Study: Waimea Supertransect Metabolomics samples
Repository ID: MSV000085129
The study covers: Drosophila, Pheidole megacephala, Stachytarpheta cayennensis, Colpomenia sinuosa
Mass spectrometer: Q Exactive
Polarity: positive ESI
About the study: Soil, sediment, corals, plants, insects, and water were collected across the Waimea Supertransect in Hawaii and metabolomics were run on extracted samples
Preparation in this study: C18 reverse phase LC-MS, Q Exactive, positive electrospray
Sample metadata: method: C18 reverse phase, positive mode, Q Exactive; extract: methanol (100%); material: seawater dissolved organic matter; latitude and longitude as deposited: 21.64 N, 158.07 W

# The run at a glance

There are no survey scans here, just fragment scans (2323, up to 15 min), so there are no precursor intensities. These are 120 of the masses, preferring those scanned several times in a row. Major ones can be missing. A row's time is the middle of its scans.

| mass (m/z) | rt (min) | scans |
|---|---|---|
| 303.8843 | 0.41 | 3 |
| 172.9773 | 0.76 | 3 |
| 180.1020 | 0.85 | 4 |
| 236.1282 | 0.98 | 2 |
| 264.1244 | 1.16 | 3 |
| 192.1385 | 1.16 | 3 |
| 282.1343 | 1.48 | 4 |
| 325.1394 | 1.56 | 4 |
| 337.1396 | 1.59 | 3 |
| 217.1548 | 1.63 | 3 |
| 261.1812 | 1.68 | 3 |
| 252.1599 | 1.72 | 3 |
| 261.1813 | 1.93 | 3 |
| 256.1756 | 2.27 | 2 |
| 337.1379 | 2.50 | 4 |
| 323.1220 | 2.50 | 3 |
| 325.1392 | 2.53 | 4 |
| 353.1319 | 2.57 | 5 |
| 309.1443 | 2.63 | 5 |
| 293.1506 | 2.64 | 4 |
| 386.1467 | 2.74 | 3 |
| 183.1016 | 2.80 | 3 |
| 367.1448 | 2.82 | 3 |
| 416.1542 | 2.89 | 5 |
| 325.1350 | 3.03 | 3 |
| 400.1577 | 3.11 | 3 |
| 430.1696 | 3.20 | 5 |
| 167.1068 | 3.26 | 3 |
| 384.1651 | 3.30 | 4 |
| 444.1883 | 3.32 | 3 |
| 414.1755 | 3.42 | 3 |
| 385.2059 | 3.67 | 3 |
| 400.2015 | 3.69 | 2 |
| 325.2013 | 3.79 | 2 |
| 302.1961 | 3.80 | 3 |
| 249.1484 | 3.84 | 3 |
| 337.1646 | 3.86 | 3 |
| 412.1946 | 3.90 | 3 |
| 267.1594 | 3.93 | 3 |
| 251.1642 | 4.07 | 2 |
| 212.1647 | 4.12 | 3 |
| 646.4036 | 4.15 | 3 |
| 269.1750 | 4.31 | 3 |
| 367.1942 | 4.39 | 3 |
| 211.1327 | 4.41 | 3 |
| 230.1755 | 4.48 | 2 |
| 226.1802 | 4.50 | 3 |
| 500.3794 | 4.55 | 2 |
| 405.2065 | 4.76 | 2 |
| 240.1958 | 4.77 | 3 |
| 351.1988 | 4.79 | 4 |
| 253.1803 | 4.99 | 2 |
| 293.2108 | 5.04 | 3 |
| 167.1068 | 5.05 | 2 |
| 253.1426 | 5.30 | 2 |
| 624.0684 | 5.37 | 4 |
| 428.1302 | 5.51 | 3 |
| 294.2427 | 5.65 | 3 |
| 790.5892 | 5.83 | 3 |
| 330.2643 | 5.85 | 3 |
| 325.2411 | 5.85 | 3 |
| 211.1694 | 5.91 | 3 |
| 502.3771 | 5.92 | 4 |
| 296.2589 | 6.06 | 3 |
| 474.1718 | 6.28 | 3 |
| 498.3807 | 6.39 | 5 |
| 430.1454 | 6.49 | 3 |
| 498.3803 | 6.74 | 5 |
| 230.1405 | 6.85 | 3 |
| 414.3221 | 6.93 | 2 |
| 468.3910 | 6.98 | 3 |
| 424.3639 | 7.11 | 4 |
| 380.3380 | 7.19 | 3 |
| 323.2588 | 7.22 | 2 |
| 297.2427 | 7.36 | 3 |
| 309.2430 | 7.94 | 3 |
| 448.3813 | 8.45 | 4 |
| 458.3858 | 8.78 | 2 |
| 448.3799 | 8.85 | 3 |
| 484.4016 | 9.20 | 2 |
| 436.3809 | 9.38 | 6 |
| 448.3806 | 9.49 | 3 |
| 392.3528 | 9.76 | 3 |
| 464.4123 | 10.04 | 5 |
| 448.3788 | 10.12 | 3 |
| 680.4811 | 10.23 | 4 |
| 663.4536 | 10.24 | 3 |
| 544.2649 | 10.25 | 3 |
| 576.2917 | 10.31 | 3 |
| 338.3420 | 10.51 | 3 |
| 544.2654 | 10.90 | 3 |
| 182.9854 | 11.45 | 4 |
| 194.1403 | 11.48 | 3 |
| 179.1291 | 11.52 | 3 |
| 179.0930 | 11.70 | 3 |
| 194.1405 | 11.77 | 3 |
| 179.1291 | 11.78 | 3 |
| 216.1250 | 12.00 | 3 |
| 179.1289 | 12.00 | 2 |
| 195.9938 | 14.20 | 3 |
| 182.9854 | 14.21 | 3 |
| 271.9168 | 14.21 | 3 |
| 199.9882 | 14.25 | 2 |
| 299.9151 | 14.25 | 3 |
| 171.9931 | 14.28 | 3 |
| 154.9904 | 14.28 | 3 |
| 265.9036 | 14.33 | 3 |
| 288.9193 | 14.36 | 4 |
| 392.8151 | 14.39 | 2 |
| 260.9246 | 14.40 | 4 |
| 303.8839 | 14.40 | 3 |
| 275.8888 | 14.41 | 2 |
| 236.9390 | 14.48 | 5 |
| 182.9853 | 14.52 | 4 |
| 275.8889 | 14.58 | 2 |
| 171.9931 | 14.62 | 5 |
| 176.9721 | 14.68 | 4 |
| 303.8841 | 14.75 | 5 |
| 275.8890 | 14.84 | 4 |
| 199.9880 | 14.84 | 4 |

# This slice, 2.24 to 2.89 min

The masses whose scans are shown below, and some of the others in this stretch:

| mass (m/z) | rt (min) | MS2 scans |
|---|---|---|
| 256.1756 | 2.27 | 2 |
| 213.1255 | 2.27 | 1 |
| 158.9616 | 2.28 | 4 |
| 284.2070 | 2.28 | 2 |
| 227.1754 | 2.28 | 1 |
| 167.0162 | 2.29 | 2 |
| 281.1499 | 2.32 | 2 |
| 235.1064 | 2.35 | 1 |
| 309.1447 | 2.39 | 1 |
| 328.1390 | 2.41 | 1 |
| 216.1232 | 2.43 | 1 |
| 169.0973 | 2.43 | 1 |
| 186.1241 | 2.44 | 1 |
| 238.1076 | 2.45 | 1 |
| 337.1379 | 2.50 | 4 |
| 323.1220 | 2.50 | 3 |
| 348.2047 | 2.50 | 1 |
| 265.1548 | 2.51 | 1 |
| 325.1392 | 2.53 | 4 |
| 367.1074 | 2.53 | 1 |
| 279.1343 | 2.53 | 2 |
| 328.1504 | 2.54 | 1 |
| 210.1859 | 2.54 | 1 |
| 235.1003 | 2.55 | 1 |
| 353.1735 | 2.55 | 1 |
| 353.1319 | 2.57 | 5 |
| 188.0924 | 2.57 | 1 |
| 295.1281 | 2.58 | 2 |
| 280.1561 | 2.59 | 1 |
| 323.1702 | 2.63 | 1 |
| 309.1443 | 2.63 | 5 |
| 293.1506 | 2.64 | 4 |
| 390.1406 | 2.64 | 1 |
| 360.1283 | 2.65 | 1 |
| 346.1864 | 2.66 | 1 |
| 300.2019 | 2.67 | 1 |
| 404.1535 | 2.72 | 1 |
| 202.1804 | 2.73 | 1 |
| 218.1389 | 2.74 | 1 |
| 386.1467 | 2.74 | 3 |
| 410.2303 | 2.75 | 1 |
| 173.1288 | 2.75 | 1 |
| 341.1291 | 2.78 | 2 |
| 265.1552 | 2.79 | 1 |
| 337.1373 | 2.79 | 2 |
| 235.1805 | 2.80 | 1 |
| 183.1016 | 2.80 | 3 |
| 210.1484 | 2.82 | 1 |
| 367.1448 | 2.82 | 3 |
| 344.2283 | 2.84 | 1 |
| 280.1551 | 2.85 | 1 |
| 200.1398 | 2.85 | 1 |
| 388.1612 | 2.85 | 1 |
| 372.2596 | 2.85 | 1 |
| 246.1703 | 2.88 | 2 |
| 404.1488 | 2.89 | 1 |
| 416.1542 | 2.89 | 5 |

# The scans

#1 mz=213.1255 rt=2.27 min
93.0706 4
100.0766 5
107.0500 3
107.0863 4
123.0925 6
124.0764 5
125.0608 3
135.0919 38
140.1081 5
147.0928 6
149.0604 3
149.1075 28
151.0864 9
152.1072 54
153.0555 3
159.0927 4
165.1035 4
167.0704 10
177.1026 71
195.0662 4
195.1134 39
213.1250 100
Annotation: Low-mass fragments fit 165.1035 C9H13N2O+, 159.0927 C10H11N2+, 149.1075 C9H13N2+, 147.0928 C9H11N2+, 140.1081 C8H14NO+, 135.0919 C8H11N2+, 124.0764 C7H10NO+, 123.0925 C7H11N2+, 107.0863 C8H11+, 100.0766 C5H10NO+.

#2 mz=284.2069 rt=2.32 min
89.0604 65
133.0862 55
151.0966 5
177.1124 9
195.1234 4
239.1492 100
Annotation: [M+NH4]+ of C12H26O6; best candidate, uncertain: 3,6,9,12,15-Pentaoxaheptadecan-1-ol, CCOCCOCCOCCOCCOCCO. (p = 0.55).
Ranked candidates for C12H26O6 [M+NH4]+:
- 3,6,9,12,15-Pentaoxaheptadecan-1-ol, CCOCCOCCOCCOCCOCCO, p=0.55
- something else, p=0.45
Peak assignments:
- m/z 89.0604 C4H9O2+
- m/z 133.0862 C6H13O3+
- m/z 151.0966 C6H15O4+
- m/z 239.1492 C10H23O6+

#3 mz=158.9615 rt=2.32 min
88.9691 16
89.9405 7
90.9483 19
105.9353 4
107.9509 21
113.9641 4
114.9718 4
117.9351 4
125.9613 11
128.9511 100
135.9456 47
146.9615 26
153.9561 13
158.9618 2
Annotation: Reads as salt cluster ion. (p = 0.80)

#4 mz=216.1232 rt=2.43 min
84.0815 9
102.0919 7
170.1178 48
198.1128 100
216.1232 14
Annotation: Likely formula C10H17NO4 ([M+H]+, ion C10H18NO4+). (p = 0.92).
Peak assignments:
- m/z 84.0815 C5H10N+
- m/z 102.0919 C5H12NO+
- m/z 170.1178 C9H16NO2+
- m/z 198.1128 C10H16NO3+
- m/z 216.1232 C10H18NO4+ (precursor)

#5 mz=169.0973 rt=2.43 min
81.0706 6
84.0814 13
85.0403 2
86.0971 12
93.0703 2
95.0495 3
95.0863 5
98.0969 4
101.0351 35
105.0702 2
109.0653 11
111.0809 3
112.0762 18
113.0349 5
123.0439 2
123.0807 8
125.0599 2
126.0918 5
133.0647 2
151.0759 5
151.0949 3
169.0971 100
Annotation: Composition C8H13N2O2+; not identified further. (p = 0.97).
Peak assignments:
- m/z 81.0706 C6H9+
- m/z 84.0814 C5H10N+
- m/z 85.0403 C3H5N2O+
- m/z 86.0971 C5H12N+
- m/z 93.0703 C7H9+
- m/z 95.0495 C6H7O+
- m/z 95.0863 C7H11+
- m/z 98.0969 C6H12N+
- m/z 101.0351 C3H5N2O2+
- m/z 109.0653 C7H9O+
- m/z 111.0809 C7H11O+
- m/z 112.0762 C6H10NO+
- m/z 113.0349 C4H5N2O2+
- m/z 123.0439 C7H7O2+
- m/z 125.0599 C7H9O2+
- m/z 126.0918 C7H12NO+
- m/z 169.0971 C8H13N2O2+ (precursor)

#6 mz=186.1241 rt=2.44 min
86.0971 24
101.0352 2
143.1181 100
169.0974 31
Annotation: Composition C8H16N3O2+; not identified further. Another ion of the same compound would help confirm this. (p = 0.91).
Peak assignments:
- m/z 86.0971 C5H12N+
- m/z 143.1181 C7H15N2O+
- m/z 169.0974 C8H13N2O2+

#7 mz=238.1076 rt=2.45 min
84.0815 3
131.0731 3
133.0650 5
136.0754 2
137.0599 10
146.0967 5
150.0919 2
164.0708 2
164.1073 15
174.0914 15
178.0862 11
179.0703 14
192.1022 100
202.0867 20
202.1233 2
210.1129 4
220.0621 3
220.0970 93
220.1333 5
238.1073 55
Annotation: Composition C12H16NO4+; not identified further. (p = 1.00).
Peak assignments:
- m/z 133.0650 C9H9O+
- m/z 137.0599 C8H9O2+
- m/z 146.0967 C10H12N+
- m/z 164.1073 C10H14NO+
- m/z 174.0914 C11H12NO+
- m/z 178.0862 C10H12NO2+
- m/z 179.0703 C10H11O3+
- m/z 192.1022 C11H14NO2+
- m/z 202.0867 C12H12NO2+
- m/z 210.1129 C11H16NO3+
- m/z 220.0970 C12H14NO3+
- m/z 238.1073 C12H16NO4+ (precursor)

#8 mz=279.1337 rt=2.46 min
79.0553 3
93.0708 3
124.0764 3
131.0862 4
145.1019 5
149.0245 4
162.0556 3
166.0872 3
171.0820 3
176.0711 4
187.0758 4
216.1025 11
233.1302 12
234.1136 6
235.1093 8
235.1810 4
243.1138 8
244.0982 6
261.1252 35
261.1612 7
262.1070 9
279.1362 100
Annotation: Ion formula probably C14H19N2O4+. (p = 0.60).
Peak assignments:
- m/z 79.0553 C6H7+
- m/z 93.0708 C7H9+
- m/z 124.0764 C7H10NO+
- m/z 131.0862 C10H11+
- m/z 145.1019 C11H13+
- m/z 149.0245 C8H5O3+
- m/z 162.0556 C9H8NO2+
- m/z 166.0872 C9H12NO2+
- m/z 171.0820 C12H11O+
- m/z 176.0711 C10H10NO2+
- m/z 187.0758 C12H11O2+
- m/z 216.1025 C13H14NO2+
- m/z 233.1302 C13H17N2O2+
- m/z 234.1136 C13H16NO3+
- m/z 235.1093 C12H15N2O3+
- m/z 243.1138 C14H15N2O2+
- m/z 244.0982 C14H14NO3+
- m/z 261.1252 C14H17N2O3+
- m/z 279.1362 C14H19N2O4+ (precursor)

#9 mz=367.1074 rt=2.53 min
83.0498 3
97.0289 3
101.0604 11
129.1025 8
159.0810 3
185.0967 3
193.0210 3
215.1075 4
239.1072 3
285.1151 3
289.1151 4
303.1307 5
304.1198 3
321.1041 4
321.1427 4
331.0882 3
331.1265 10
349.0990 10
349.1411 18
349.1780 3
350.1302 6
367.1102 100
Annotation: Neutral losses: H2O to 349.0990, 2 H2O to 331.0882, CH2O2 to 321.1041. Low-mass fragments fit 101.0604 C5H9O2+, 97.0289 C5H5O2+, 83.0498 C5H7O+.

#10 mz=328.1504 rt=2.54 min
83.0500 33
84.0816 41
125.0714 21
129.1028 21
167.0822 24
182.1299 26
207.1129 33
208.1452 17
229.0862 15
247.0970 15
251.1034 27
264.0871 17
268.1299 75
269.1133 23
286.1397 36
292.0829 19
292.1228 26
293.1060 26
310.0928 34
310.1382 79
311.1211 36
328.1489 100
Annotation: Neutral losses: C2H2O to 286.1397, C2H4O2 to 268.1299, C8H13NO5 to 125.0714. Low-mass fragments fit 167.0822 C8H11N2O2+, 129.1028 C6H13N2O+, 125.0714 C6H9N2O+, 84.0816 C5H10N+, 83.0500 C5H7O+. Commonly read as 84.0816 (lysine or pipecolate immonium), though other structures fit.

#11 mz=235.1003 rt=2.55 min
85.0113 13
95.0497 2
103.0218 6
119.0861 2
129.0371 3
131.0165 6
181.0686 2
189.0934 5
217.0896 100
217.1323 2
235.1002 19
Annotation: Likely formula C10H18O4S ([M+H]+, ion C10H19O4S+). (p = 0.83).
Peak assignments:
- m/z 85.0113 C4H5S+
- m/z 103.0218 C4H7OS+
- m/z 131.0165 C5H7O2S+
- m/z 217.0896 C10H17O3S+
- m/z 235.1002 C10H19O4S+ (precursor)

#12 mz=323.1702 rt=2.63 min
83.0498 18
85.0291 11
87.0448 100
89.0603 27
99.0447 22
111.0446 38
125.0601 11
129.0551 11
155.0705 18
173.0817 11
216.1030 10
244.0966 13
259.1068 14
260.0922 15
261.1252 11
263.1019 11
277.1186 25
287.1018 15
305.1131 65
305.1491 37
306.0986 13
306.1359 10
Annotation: Low-mass fragments fit 173.0817 C8H13O4+, 129.0551 C6H9O3+, 111.0446 C6H7O2+, 99.0447 C5H7O2+, 89.0603 C4H9O2+, 87.0448 C4H7O2+, 85.0291 C4H5O2+, 83.0498 C5H7O+. Commonly read as 89.0603 (polyethylene glycol unit), though other structures fit.

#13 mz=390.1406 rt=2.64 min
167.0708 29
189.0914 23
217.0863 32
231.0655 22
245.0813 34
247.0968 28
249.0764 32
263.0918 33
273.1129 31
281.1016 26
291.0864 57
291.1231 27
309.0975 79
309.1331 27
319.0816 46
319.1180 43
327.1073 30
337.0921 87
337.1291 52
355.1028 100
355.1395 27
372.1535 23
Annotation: Likely formula C16H20O10 ([M+NH4]+, ion C16H24NO10+). (p = 0.98).
Peak assignments:
- m/z 167.0708 C9H11O3+
- m/z 189.0914 C12H13O2+
- m/z 217.0863 C13H13O3+
- m/z 231.0655 C13H11O4+
- m/z 245.0813 C14H13O4+
- m/z 247.0968 C14H15O4+
- m/z 249.0764 C13H13O5+
- m/z 263.0918 C14H15O5+
- m/z 309.0975 C15H17O7+
- m/z 319.0816 C16H15O7+
- m/z 337.0921 C16H17O8+
- m/z 355.1028 C16H19O9+

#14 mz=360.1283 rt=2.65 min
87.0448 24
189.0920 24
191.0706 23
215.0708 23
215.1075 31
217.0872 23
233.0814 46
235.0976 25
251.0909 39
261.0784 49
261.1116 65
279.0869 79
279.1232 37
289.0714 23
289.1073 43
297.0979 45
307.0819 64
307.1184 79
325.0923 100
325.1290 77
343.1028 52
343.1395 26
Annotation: Likely formula C15H18O9 ([M+NH4]+, ion C15H22NO9+). (p = 0.98).
Peak assignments:
- m/z 87.0448 C4H7O2+
- m/z 189.0920 C12H13O2+
- m/z 191.0706 C11H11O3+
- m/z 215.0708 C13H11O3+
- m/z 215.1075 C14H15O2+
- m/z 217.0872 C13H13O3+
- m/z 233.0814 C13H13O4+
- m/z 235.0976 C13H15O4+
- m/z 279.0869 C14H15O6+
- m/z 289.0714 C15H13O6+
- m/z 297.0979 C14H17O7+
- m/z 307.0819 C15H15O7+
- m/z 325.0923 C15H17O8+
- m/z 343.1028 C15H19O9+

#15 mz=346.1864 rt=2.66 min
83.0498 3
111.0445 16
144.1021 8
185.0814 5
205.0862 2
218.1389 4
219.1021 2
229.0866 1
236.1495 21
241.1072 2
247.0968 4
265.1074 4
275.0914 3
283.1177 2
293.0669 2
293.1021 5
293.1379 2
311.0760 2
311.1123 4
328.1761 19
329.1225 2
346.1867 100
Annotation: Likely formula C16H27NO7 ([M+H]+, ion C16H28NO7+). (p = 0.78).
Peak assignments:
- m/z 83.0498 C5H7O+
- m/z 111.0445 C6H7O2+
- m/z 144.1021 C7H14NO2+
- m/z 185.0814 C9H13O4+
- m/z 218.1389 C10H20NO4+
- m/z 219.1021 C13H15O3+
- m/z 229.0866 C14H13O3+
- m/z 236.1495 C10H22NO5+
- m/z 241.1072 C12H17O5+
- m/z 247.0968 C14H15O4+
- m/z 265.1074 C14H17O5+
- m/z 328.1761 C16H26NO6+
- m/z 346.1867 C16H28NO7+ (precursor)

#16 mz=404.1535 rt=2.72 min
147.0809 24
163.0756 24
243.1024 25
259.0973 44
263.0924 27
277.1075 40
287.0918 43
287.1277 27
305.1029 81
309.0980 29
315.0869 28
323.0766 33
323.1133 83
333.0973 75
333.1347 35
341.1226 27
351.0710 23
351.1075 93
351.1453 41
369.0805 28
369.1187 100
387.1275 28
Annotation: Likely formula C17H22O10 ([M+NH4]+, ion C17H26NO10+). (p = 0.97).
Peak assignments:
- m/z 147.0809 C10H11O+
- m/z 163.0756 C10H11O2+
- m/z 243.1024 C15H15O3+
- m/z 259.0973 C15H15O4+
- m/z 263.0924 C14H15O5+
- m/z 277.1075 C15H17O5+
- m/z 287.0918 C16H15O5+
- m/z 305.1029 C16H17O6+
- m/z 309.0980 C15H17O7+
- m/z 315.0869 C17H15O6+
- m/z 323.0766 C15H15O8+
- m/z 323.1133 C16H19O7+
- m/z 333.0973 C17H17O7+
- m/z 369.1187 C17H21O9+

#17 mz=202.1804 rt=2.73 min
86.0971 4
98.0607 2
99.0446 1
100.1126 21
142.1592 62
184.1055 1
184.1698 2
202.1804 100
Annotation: Likely formula C11H23NO2 ([M+H]+, ion C11H24NO2+). (p = 0.98).
Peak assignments:
- m/z 86.0971 C5H12N+
- m/z 100.1126 C6H14N+
- m/z 142.1592 C9H20N+
- m/z 202.1804 C11H24NO2+ (precursor)

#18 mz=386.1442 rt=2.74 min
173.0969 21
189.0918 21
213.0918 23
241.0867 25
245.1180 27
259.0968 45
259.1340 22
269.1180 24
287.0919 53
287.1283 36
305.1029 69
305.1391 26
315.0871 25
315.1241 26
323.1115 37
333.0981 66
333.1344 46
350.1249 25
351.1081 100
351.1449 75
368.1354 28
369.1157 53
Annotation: Composition C17H24NO9+; not identified further. (p = 1.00).
Peak assignments:
- m/z 173.0969 C12H13O+
- m/z 189.0918 C12H13O2+
- m/z 213.0918 C14H13O2+
- m/z 241.0867 C15H13O3+
- m/z 245.1180 C15H17O3+
- m/z 259.0968 C15H15O4+
- m/z 259.1340 C16H19O3+
- m/z 287.0919 C16H15O5+
- m/z 305.1029 C16H17O6+
- m/z 315.0871 C17H15O6+
- m/z 333.0981 C17H17O7+
- m/z 350.1249 C17H20NO7+
- m/z 351.1081 C17H19O8+
- m/z 368.1354 C17H22NO8+

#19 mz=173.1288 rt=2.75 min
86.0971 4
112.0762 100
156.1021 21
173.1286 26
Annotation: Likely formula C8H16N2O2 ([M+H]+, ion C8H17N2O2+). (p = 0.85).
Peak assignments:
- m/z 86.0971 C5H12N+
- m/z 112.0762 C6H10NO+
- m/z 156.1021 C8H14NO2+
- m/z 173.1286 C8H17N2O2+ (precursor)

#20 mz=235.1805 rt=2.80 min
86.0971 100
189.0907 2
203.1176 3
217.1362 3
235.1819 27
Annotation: Likely formula C14H22N2O ([M+H]+, ion C14H23N2O+). (p = 0.97).
Peak assignments:
- m/z 86.0971 C5H12N+
- m/z 235.1819 C14H23N2O+ (precursor)

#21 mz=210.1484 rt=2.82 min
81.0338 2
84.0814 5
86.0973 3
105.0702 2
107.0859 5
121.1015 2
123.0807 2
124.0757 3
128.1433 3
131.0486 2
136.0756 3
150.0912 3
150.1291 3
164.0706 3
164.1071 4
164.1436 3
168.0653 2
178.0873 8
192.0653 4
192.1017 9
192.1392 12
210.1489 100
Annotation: Composition C12H20NO2+; not identified further. (p = 1.00).
Peak assignments:
- m/z 81.0338 C5H5O+
- m/z 84.0814 C5H10N+
- m/z 86.0973 C5H12N+
- m/z 105.0702 C8H9+
- m/z 107.0859 C8H11+
- m/z 121.1015 C9H13+
- m/z 123.0807 C8H11O+
- m/z 124.0757 C7H10NO+
- m/z 128.1433 C8H18N+
- m/z 136.0756 C8H10NO+
- m/z 150.0912 C9H12NO+
- m/z 150.1291 C10H16N+
- m/z 164.1071 C10H14NO+
- m/z 164.1436 C11H18N+
- m/z 192.1392 C12H18NO+
- m/z 210.1489 C12H20NO2+ (precursor)

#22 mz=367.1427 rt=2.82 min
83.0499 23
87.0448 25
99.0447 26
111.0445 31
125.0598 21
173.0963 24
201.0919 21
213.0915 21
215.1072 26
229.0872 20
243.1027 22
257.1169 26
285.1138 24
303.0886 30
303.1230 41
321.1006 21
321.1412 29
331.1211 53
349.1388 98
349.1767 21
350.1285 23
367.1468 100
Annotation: Low-mass fragments fit 111.0445 C6H7O2+, 99.0447 C5H7O2+, 87.0448 C4H7O2+, 83.0499 C5H7O+.

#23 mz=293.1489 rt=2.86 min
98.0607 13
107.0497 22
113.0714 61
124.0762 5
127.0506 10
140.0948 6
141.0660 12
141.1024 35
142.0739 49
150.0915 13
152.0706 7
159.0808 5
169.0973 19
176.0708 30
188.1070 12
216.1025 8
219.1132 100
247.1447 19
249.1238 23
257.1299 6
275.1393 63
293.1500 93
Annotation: Ion formula probably C15H21N2O4+. (p = 0.78).
Peak assignments:
- m/z 98.0607 C5H8NO+
- m/z 107.0497 C7H7O+
- m/z 113.0714 C5H9N2O+
- m/z 124.0762 C7H10NO+
- m/z 127.0506 C5H7N2O2+
- m/z 141.0660 C6H9N2O2+
- m/z 141.1024 C7H13N2O+
- m/z 150.0915 C9H12NO+
- m/z 152.0706 C8H10NO2+
- m/z 159.0808 C11H11O+
- m/z 169.0973 C8H13N2O2+
- m/z 176.0708 C10H10NO2+
- m/z 188.1070 C12H14NO+
- m/z 216.1025 C13H14NO2+
- m/z 219.1132 C12H15N2O2+
- m/z 247.1447 C14H19N2O2+
- m/z 249.1238 C13H17N2O3+
- m/z 257.1299 C15H17N2O2+
- m/z 275.1393 C15H19N2O3+
- m/z 293.1500 C15H21N2O4+ (precursor)

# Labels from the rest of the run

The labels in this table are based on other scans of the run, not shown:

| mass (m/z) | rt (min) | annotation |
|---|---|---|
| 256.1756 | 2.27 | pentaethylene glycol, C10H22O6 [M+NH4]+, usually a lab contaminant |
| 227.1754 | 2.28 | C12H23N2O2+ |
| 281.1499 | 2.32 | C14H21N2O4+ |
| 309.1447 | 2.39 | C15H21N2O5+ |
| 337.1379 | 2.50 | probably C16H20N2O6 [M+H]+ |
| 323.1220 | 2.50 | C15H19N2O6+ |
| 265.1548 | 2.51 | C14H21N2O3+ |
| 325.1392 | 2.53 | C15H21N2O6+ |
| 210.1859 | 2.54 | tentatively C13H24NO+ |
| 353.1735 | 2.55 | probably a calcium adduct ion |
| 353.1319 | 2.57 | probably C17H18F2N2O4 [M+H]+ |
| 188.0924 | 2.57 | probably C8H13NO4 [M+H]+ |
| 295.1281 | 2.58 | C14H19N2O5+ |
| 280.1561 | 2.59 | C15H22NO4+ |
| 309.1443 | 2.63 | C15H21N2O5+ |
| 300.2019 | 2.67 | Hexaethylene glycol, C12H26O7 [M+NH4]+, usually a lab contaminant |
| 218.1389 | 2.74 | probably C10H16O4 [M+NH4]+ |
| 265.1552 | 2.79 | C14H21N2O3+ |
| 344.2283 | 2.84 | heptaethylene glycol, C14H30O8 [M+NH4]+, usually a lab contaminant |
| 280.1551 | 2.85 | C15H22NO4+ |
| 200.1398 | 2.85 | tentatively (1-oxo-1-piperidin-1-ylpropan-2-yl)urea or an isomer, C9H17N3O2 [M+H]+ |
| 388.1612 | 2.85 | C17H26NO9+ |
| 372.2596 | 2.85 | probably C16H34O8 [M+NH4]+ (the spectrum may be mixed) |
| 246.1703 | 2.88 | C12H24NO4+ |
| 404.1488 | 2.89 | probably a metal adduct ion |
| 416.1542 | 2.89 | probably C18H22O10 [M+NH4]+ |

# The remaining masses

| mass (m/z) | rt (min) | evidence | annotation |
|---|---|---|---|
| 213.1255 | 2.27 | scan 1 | not assigned |
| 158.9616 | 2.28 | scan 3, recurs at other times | probably a salt cluster ion (perhaps background, or a peak's tail) |
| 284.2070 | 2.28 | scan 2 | tentatively 3,6,9,12,15-Pentaoxaheptadecan-1-ol, C12H26O6 [M+NH4]+, usually a lab contaminant |
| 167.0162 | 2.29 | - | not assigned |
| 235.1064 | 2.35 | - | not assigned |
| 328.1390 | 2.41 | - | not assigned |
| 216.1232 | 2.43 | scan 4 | probably C10H17NO4 [M+H]+ |
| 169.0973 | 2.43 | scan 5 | C8H13N2O2+ |
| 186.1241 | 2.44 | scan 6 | probably C8H16N3O2+ |
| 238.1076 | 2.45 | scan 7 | C12H16NO4+ |
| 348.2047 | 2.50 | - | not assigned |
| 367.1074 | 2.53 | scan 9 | not assigned |
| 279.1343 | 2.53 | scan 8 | tentatively C14H19N2O4+ |
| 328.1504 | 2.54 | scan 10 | not assigned |
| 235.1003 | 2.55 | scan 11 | probably C10H18O4S [M+H]+ |
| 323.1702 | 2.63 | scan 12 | not assigned |
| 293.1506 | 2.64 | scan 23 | tentatively C15H21N2O4+ |
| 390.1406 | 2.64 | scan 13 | probably C16H20O10 [M+NH4]+ |
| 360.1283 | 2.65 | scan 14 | probably C15H18O9 [M+NH4]+ |
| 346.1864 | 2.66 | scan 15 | probably C16H27NO7 [M+H]+ |
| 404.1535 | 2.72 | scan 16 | probably C17H22O10 [M+NH4]+ |
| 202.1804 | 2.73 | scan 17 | probably C11H23NO2 [M+H]+ |
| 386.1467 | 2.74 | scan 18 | C17H24NO9+ |
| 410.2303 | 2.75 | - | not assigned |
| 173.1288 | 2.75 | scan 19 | probably C8H16N2O2 [M+H]+ |
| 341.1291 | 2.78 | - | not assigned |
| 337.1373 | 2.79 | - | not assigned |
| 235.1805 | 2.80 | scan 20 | probably C14H22N2O [M+H]+ |
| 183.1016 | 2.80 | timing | probably [M+H-H2O]+ of the molecule that gives 218.1389 (C10H16O4) |
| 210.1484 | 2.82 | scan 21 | C12H20NO2+ |
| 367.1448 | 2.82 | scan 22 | not assigned |

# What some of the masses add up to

- At 2.74 min, 2 masses probably come from one molecule, C10H16O4: 218.1389 [M+NH4]+ and 183.1016 [M+H-H2O]+.